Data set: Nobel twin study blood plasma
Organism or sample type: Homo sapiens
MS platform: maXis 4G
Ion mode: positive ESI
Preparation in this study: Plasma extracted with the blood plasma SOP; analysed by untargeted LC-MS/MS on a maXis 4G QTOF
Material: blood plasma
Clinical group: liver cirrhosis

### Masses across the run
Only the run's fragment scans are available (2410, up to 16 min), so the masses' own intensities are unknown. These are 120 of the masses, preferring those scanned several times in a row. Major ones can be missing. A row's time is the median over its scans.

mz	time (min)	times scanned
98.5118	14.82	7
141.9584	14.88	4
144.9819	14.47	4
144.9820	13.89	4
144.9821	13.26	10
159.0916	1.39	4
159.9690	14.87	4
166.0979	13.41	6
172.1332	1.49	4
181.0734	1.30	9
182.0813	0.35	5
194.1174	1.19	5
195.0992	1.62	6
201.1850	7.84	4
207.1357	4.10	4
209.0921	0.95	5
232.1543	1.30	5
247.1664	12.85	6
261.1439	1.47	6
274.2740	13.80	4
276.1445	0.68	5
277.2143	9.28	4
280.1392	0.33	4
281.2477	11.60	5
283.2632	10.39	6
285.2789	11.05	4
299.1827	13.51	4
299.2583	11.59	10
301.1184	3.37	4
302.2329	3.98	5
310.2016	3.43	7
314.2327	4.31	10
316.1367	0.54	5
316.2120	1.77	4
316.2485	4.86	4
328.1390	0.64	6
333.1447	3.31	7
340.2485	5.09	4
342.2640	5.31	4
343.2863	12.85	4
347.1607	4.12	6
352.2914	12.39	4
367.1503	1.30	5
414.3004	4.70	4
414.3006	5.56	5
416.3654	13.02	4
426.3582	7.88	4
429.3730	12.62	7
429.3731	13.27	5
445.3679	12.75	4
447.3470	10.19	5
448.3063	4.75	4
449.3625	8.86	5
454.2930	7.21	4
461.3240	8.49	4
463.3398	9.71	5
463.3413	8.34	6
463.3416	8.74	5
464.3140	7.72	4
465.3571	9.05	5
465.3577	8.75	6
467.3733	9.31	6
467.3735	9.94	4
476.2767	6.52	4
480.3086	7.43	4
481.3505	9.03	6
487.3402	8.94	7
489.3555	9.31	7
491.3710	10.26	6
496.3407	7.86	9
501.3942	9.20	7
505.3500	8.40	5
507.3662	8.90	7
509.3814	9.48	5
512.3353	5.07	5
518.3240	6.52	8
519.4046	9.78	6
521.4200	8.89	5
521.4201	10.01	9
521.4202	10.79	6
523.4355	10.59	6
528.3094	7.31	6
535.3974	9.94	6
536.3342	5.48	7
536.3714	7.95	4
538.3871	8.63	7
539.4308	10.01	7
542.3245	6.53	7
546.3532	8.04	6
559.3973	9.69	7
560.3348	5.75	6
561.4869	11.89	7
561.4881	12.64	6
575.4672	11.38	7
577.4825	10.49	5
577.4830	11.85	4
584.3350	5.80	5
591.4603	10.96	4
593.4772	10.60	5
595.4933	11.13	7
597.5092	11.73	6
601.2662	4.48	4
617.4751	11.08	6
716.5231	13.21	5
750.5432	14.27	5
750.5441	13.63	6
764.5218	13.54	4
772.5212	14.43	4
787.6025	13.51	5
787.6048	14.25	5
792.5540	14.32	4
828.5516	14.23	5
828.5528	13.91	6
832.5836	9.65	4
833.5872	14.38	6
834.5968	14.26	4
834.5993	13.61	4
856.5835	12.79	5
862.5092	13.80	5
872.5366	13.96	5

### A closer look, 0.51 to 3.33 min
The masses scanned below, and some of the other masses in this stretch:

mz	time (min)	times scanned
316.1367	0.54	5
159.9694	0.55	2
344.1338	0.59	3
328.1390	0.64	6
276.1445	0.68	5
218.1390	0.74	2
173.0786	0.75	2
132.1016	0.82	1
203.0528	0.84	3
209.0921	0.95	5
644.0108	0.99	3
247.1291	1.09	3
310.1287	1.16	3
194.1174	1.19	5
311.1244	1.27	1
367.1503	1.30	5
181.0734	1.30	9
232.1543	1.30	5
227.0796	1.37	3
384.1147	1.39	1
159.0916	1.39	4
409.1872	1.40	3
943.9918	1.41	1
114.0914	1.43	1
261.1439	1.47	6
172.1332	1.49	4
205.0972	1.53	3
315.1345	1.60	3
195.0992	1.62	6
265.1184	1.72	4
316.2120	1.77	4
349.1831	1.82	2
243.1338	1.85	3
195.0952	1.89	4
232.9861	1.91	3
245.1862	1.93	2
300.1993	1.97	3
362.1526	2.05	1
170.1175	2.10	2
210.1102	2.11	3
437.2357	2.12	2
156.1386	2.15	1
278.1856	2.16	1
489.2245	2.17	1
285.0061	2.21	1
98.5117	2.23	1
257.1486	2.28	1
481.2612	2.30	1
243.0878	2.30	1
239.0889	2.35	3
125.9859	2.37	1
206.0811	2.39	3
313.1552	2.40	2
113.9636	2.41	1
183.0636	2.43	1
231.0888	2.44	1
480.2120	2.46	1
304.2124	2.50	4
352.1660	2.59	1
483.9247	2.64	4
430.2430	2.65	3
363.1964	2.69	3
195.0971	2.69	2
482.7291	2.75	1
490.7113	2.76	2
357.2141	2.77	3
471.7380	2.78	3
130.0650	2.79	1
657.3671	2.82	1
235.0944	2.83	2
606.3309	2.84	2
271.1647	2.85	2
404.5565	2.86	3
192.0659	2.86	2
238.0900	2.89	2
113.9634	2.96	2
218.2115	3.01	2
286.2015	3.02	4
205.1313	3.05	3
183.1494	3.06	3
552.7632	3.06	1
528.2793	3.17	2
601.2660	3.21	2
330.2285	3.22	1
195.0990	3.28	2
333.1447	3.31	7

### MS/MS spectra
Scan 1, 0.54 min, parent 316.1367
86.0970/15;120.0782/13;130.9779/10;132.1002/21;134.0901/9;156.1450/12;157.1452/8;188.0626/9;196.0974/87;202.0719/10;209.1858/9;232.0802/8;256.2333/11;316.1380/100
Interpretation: Ion formula C12H23NNaO7+; adduct and structure open. Another ion of the same compound would help confirm this.
Assigned peaks: 316.1380 = C12H23NNaO7+ precursor; 196.0974 = C10H14NO3+; 120.0782 = C6H11NNa+; 86.0970 = C5H12N+

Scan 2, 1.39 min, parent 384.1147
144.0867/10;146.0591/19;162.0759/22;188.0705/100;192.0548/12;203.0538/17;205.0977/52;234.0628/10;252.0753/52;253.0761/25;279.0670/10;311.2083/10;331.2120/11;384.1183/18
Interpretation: [M+H]+ of C14H17N5O8; best candidate, uncertain: S-N6-succinyladenosine, O=C(O)CC(Nc1ncnc2c1ncn2C1OC(CO)C(O)C1O)C(=O)O.
Possible structures for C14H17N5O8 [M+H]+ (probability): S-N6-succinyladenosine, O=C(O)CC(Nc1ncnc2c1ncn2C1OC(CO)C(O)C1O)C(=O)O: 0.52; something else: 0.48
Assigned peaks: 384.1183 = C14H18N5O8+ precursor; 234.0628 = C9H8N5O3+; 205.0977 = C11H13N2O2+; 203.0538 = C6H9N3O5+•; 188.0705 = C11H10NO2+; 162.0759 = C6H12NO4+; 146.0591 = C9H8NO+

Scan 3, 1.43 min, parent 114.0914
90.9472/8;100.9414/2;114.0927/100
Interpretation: Tentative composition C6H12NO+.

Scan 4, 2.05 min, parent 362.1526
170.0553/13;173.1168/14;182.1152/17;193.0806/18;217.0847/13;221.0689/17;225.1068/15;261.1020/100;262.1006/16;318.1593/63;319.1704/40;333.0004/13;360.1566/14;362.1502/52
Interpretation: Low-mass fragments fit 170.0553 C6H8N3O3+.

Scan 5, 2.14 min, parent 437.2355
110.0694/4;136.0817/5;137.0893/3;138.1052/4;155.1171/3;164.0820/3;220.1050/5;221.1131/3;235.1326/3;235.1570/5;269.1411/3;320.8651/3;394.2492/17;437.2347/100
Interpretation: Ion formula C18H38NaO10+; adduct and structure open. Another ion of the same compound would help confirm this.

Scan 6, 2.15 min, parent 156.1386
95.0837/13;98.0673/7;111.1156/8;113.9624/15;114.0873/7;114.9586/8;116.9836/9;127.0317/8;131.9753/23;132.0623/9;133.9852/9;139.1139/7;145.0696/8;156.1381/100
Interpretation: C9H18NO+; most likely C9H17NO as [M+H]+. No structure assigned.

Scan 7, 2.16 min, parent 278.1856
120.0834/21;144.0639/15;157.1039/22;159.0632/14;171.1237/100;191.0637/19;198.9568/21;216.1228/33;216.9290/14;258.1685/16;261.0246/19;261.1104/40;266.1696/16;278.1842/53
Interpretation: No confident match or formula.

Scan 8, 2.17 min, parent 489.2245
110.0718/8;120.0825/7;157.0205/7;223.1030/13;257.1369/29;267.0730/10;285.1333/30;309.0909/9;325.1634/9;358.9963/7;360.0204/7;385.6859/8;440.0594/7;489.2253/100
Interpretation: Tentative composition C26H29N6O4+.

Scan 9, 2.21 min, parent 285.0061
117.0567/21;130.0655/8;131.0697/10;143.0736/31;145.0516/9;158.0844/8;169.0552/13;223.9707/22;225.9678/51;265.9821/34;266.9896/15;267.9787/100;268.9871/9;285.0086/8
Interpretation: Losses from the precursor: NH3 to 267.9787.

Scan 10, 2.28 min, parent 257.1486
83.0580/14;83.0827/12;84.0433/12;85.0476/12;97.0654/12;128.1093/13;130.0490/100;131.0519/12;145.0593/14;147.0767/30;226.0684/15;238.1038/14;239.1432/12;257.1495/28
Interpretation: Ion formula C12H21N2O4+; adduct and structure open. Class: Carboxylic acids and derivatives. This scan alone may not settle the call.
Assigned peaks: 257.1495 = C12H21N2O4+ precursor; 147.0767 = C5H11N2O3+; 130.0490 = C5H8NO3+; 97.0654 = C6H9O+; 84.0433 = C4H6NO+

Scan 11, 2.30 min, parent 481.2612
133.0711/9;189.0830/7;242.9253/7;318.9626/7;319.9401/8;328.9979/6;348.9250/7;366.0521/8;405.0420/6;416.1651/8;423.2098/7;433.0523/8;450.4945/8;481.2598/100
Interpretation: Tentative composition C20H42NaO11+. Another ion of the same compound would help confirm this.

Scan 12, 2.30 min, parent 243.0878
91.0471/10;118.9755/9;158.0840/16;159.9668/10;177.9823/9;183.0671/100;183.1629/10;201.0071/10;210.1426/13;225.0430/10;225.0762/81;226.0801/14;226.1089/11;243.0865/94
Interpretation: C12H11N4O2+; most likely C12H10N4O2 as [M+H]+. No structure assigned.
Possible structures for C12H10N4O2 [M+H]+ (probability): 3-([1,2,4]triazolo[4,3-a]quinoxalin-1-yl)propanoic acid, O=C(O)CCc1nnc2cnc3ccccc3n12: 0.14; CC(=O)OCc1nnc2c3ccccc3cnn12 (in silico): 0.03; 2,3-di(pyrazol-1-yl)benzene-1,4-diol, Oc1ccc(O)c(-n2cccn2)c1-n1cccn1: 0.03; something else: 0.80
Assigned peaks: 243.0865 = C12H11N4O2+ precursor; 225.0762 = C12H9N4O+ (loss of H2O); 183.0671 = C10H7N4+ (loss of C2H4O2); 158.0840 = C10H10N2+•

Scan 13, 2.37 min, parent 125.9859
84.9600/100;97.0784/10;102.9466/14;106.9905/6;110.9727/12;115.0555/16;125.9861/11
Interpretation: Likely inorganic or metal-containing ion.

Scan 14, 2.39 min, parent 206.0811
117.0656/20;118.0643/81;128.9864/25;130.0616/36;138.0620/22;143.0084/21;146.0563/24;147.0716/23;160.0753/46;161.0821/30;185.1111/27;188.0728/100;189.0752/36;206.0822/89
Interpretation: Ion formula C11H12NO3+; adduct and structure open.

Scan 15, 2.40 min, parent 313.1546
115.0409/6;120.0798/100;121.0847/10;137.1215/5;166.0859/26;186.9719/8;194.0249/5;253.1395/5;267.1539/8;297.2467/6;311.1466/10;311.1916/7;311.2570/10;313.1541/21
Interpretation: [M+H]+ of C18H20N2O3; a weak lead is Phe-Phe, NC(Cc1ccccc1)C(=O)NC(Cc1ccccc1)C(=O)O or something close to it. Class: Carboxylic acids and derivatives.
Assigned peaks: 313.1541 = C18H21N2O3+ precursor; 166.0859 = C9H12NO2+; 120.0798 = C8H10N+

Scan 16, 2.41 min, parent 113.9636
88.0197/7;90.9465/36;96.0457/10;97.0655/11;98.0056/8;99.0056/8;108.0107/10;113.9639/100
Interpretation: Probably not a sample metabolite as such: iron adduct ion, FeC2H4NO+. This scan alone may not settle the call.

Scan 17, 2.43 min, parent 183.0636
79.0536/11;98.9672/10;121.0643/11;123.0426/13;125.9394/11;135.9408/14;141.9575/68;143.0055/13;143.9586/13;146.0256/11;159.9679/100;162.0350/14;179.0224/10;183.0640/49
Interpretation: Likely inorganic or metal-containing ion. This scan alone may not settle the call.

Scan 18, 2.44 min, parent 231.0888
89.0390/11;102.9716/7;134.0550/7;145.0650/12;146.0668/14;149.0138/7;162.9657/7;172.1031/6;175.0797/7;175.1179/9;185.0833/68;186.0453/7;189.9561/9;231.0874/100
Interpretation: Tentative composition C11H11N4O2+. This scan alone may not settle the call.

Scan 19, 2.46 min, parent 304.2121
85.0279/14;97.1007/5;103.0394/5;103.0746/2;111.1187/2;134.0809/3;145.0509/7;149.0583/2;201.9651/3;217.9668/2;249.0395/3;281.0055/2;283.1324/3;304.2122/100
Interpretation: Tentative composition C15H30NO5+.

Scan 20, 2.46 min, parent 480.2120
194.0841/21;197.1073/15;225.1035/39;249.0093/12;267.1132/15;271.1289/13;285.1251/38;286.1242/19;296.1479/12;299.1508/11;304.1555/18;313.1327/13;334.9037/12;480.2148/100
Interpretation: No annotation.

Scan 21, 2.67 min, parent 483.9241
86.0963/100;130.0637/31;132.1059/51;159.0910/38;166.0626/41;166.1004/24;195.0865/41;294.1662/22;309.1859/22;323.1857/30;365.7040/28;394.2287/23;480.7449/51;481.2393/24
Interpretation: Low-mass fragments fit 159.0910 C10H11N2+, 86.0963 C5H12N+. Often a marker: 159.0910 (tryptophan immonium); isomers are possible.

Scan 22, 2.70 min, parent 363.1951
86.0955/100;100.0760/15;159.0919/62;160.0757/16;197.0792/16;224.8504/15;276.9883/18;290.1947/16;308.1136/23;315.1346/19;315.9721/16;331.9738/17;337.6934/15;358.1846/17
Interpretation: Low-mass fragments fit 159.0919 C10H11N2+, 100.0760 C5H10NO+. Often a marker: 159.0919 (tryptophan immonium); isomers are possible.

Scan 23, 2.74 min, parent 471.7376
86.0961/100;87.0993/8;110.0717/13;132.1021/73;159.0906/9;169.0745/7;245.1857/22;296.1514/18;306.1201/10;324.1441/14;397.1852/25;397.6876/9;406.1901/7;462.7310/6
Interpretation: Low-mass fragments fit 132.1021 C6H14NO2+, 86.0961 C5H12N+. Often a marker: 86.0961 (leucine or isoleucine immonium); isomers are possible.

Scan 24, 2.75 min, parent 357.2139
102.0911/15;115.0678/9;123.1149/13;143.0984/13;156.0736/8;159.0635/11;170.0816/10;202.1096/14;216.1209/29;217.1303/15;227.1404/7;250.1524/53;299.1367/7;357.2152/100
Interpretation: Low-mass fragments fit 170.0816 C8H12NO3+, 102.0911 C5H12NO+.

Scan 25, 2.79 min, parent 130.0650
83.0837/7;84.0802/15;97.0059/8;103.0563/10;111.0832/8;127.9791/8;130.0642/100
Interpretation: Ion formula C9H8N+; adduct and structure open. Possibly formed in the source.

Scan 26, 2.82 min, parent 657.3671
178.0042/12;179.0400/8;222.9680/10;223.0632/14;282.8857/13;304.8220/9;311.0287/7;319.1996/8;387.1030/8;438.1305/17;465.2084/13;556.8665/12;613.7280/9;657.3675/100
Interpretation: Tentative composition C28H58NaO15+. Another ion of the same compound would help confirm this.

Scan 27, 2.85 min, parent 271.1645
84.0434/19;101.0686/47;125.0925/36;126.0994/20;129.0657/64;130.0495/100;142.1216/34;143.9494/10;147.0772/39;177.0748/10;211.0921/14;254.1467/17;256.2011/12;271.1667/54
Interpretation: Losses from the precursor: C5H7NO3 to 142.1216. Low-mass fragments fit 130.0495 C5H8NO3+, 129.0657 C5H9N2O2+.

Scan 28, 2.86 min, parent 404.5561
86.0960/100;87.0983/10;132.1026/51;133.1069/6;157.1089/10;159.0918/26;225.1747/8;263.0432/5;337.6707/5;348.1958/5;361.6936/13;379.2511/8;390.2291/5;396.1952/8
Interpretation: Low-mass fragments fit 159.0918 C10H11N2+, 86.0960 C5H12N+. Often a marker: 159.0918 (tryptophan immonium), 86.0960 (leucine or isoleucine immonium); isomers are possible.

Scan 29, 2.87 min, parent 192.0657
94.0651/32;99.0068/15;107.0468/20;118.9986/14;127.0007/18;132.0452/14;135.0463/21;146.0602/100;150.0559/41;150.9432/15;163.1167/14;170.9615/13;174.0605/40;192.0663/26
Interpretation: Ion formula C10H10NO3+; adduct and structure open. Some main peaks are unassigned, so the spectrum may be mixed.

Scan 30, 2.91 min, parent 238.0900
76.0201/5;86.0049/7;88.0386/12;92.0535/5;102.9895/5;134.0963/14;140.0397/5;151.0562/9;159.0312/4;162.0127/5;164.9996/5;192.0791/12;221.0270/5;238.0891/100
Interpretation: Tentative composition C12H16NO2S+.

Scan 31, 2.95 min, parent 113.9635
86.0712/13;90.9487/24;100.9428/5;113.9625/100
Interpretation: Probably not a sample metabolite as such: iron adduct ion, FeC2H4NO+. This scan alone may not settle the call.

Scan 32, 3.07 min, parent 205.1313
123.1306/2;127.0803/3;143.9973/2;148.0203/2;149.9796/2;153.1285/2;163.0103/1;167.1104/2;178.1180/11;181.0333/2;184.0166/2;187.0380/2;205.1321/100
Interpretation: Ion formula C10H18N2NaO+; adduct and structure open. This scan alone may not settle the call.

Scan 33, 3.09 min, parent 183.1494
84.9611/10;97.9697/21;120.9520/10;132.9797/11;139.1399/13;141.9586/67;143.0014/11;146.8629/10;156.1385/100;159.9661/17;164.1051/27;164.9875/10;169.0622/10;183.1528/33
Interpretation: Tentative composition C10H19N2O+. Some main peaks are unassigned, so the spectrum may be mixed.

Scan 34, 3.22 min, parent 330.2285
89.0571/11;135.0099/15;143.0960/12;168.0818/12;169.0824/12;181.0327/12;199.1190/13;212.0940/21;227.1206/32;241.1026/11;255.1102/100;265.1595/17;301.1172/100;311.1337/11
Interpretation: Tentative composition C17H32NO5+. This scan alone may not settle the call. Some main peaks are unassigned, so the spectrum may be mixed.

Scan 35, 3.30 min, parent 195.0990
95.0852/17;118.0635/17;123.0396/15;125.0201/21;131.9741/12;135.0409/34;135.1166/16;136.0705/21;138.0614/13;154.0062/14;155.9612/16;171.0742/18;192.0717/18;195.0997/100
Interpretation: Tentative composition C9H16NaO3+. This scan alone may not settle the call.

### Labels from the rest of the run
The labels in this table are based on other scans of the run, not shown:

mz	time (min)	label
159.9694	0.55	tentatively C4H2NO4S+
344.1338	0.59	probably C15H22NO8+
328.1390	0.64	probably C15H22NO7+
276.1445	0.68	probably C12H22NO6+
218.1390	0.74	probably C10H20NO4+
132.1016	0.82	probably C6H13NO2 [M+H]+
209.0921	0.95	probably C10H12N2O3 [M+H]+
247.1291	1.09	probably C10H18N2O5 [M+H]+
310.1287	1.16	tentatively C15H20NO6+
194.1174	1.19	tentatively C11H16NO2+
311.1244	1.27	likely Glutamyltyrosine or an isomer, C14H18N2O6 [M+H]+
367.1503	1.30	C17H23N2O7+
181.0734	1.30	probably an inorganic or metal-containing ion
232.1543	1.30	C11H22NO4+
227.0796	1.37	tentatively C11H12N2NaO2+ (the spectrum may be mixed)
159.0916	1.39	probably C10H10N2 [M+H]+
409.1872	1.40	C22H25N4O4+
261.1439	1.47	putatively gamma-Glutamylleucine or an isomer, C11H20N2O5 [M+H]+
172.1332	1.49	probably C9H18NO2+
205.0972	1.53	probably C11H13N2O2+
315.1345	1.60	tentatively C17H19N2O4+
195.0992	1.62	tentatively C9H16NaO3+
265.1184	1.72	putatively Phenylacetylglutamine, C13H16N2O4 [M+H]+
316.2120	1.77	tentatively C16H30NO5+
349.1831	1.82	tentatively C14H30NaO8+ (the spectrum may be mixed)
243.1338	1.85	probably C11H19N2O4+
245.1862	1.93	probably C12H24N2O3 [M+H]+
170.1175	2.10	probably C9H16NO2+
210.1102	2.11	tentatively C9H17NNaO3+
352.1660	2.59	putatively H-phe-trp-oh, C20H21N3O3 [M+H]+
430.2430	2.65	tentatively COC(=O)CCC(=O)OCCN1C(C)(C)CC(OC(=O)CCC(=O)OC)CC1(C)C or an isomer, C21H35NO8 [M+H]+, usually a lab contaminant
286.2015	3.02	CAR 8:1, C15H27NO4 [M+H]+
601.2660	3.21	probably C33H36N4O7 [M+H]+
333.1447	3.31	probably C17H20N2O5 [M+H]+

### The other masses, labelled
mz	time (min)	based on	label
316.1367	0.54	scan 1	probably C12H23NNaO7+
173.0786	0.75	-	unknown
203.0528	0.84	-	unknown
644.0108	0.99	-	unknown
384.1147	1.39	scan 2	tentatively S-N6-succinyladenosine, C14H17N5O8 [M+H]+
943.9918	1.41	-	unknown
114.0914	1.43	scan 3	tentatively C6H12NO+
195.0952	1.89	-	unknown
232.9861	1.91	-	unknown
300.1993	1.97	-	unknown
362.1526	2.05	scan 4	unknown
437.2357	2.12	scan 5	probably C18H38NaO10+
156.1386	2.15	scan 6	probably C9H17NO [M+H]+
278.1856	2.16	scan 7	unknown
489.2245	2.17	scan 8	tentatively C26H29N6O4+
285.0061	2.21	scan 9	unknown
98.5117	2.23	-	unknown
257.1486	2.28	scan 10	probably C12H21N2O4+
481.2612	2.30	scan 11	tentatively C20H42NaO11+
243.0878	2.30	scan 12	probably C12H10N4O2 [M+H]+
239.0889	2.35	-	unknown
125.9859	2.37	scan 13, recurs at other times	probably an inorganic or metal-containing ion (perhaps background, or a peak's tail)
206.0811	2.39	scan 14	probably C11H12NO3+
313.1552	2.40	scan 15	tentatively Phe-Phe or an isomer, C18H20N2O3 [M+H]+
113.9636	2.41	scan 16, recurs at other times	probably an iron adduct ion (perhaps background, or a peak's tail)
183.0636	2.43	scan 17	probably an inorganic or metal-containing ion
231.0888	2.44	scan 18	tentatively C11H11N4O2+
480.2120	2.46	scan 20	unknown
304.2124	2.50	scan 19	tentatively C15H30NO5+
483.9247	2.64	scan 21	unknown
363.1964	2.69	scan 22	unknown
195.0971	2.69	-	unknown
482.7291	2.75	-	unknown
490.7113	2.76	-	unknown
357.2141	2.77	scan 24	unknown
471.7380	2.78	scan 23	unknown
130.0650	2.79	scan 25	probably C9H8N+
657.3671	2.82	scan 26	tentatively C28H58NaO15+
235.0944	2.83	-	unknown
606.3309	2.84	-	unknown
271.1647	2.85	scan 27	unknown
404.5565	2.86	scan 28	unknown
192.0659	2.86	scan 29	probably C10H10NO3+ (the spectrum may be mixed)
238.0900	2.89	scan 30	tentatively C12H16NO2S+
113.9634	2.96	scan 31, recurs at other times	probably an iron adduct ion (perhaps background, or a peak's tail)
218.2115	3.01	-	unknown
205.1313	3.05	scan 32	probably C10H18N2NaO+
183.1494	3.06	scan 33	tentatively C10H19N2O+ (the spectrum may be mixed)
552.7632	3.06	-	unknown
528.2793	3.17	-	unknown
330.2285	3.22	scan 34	tentatively C17H32NO5+ (the spectrum may be mixed)
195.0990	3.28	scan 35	tentatively C9H16NaO3+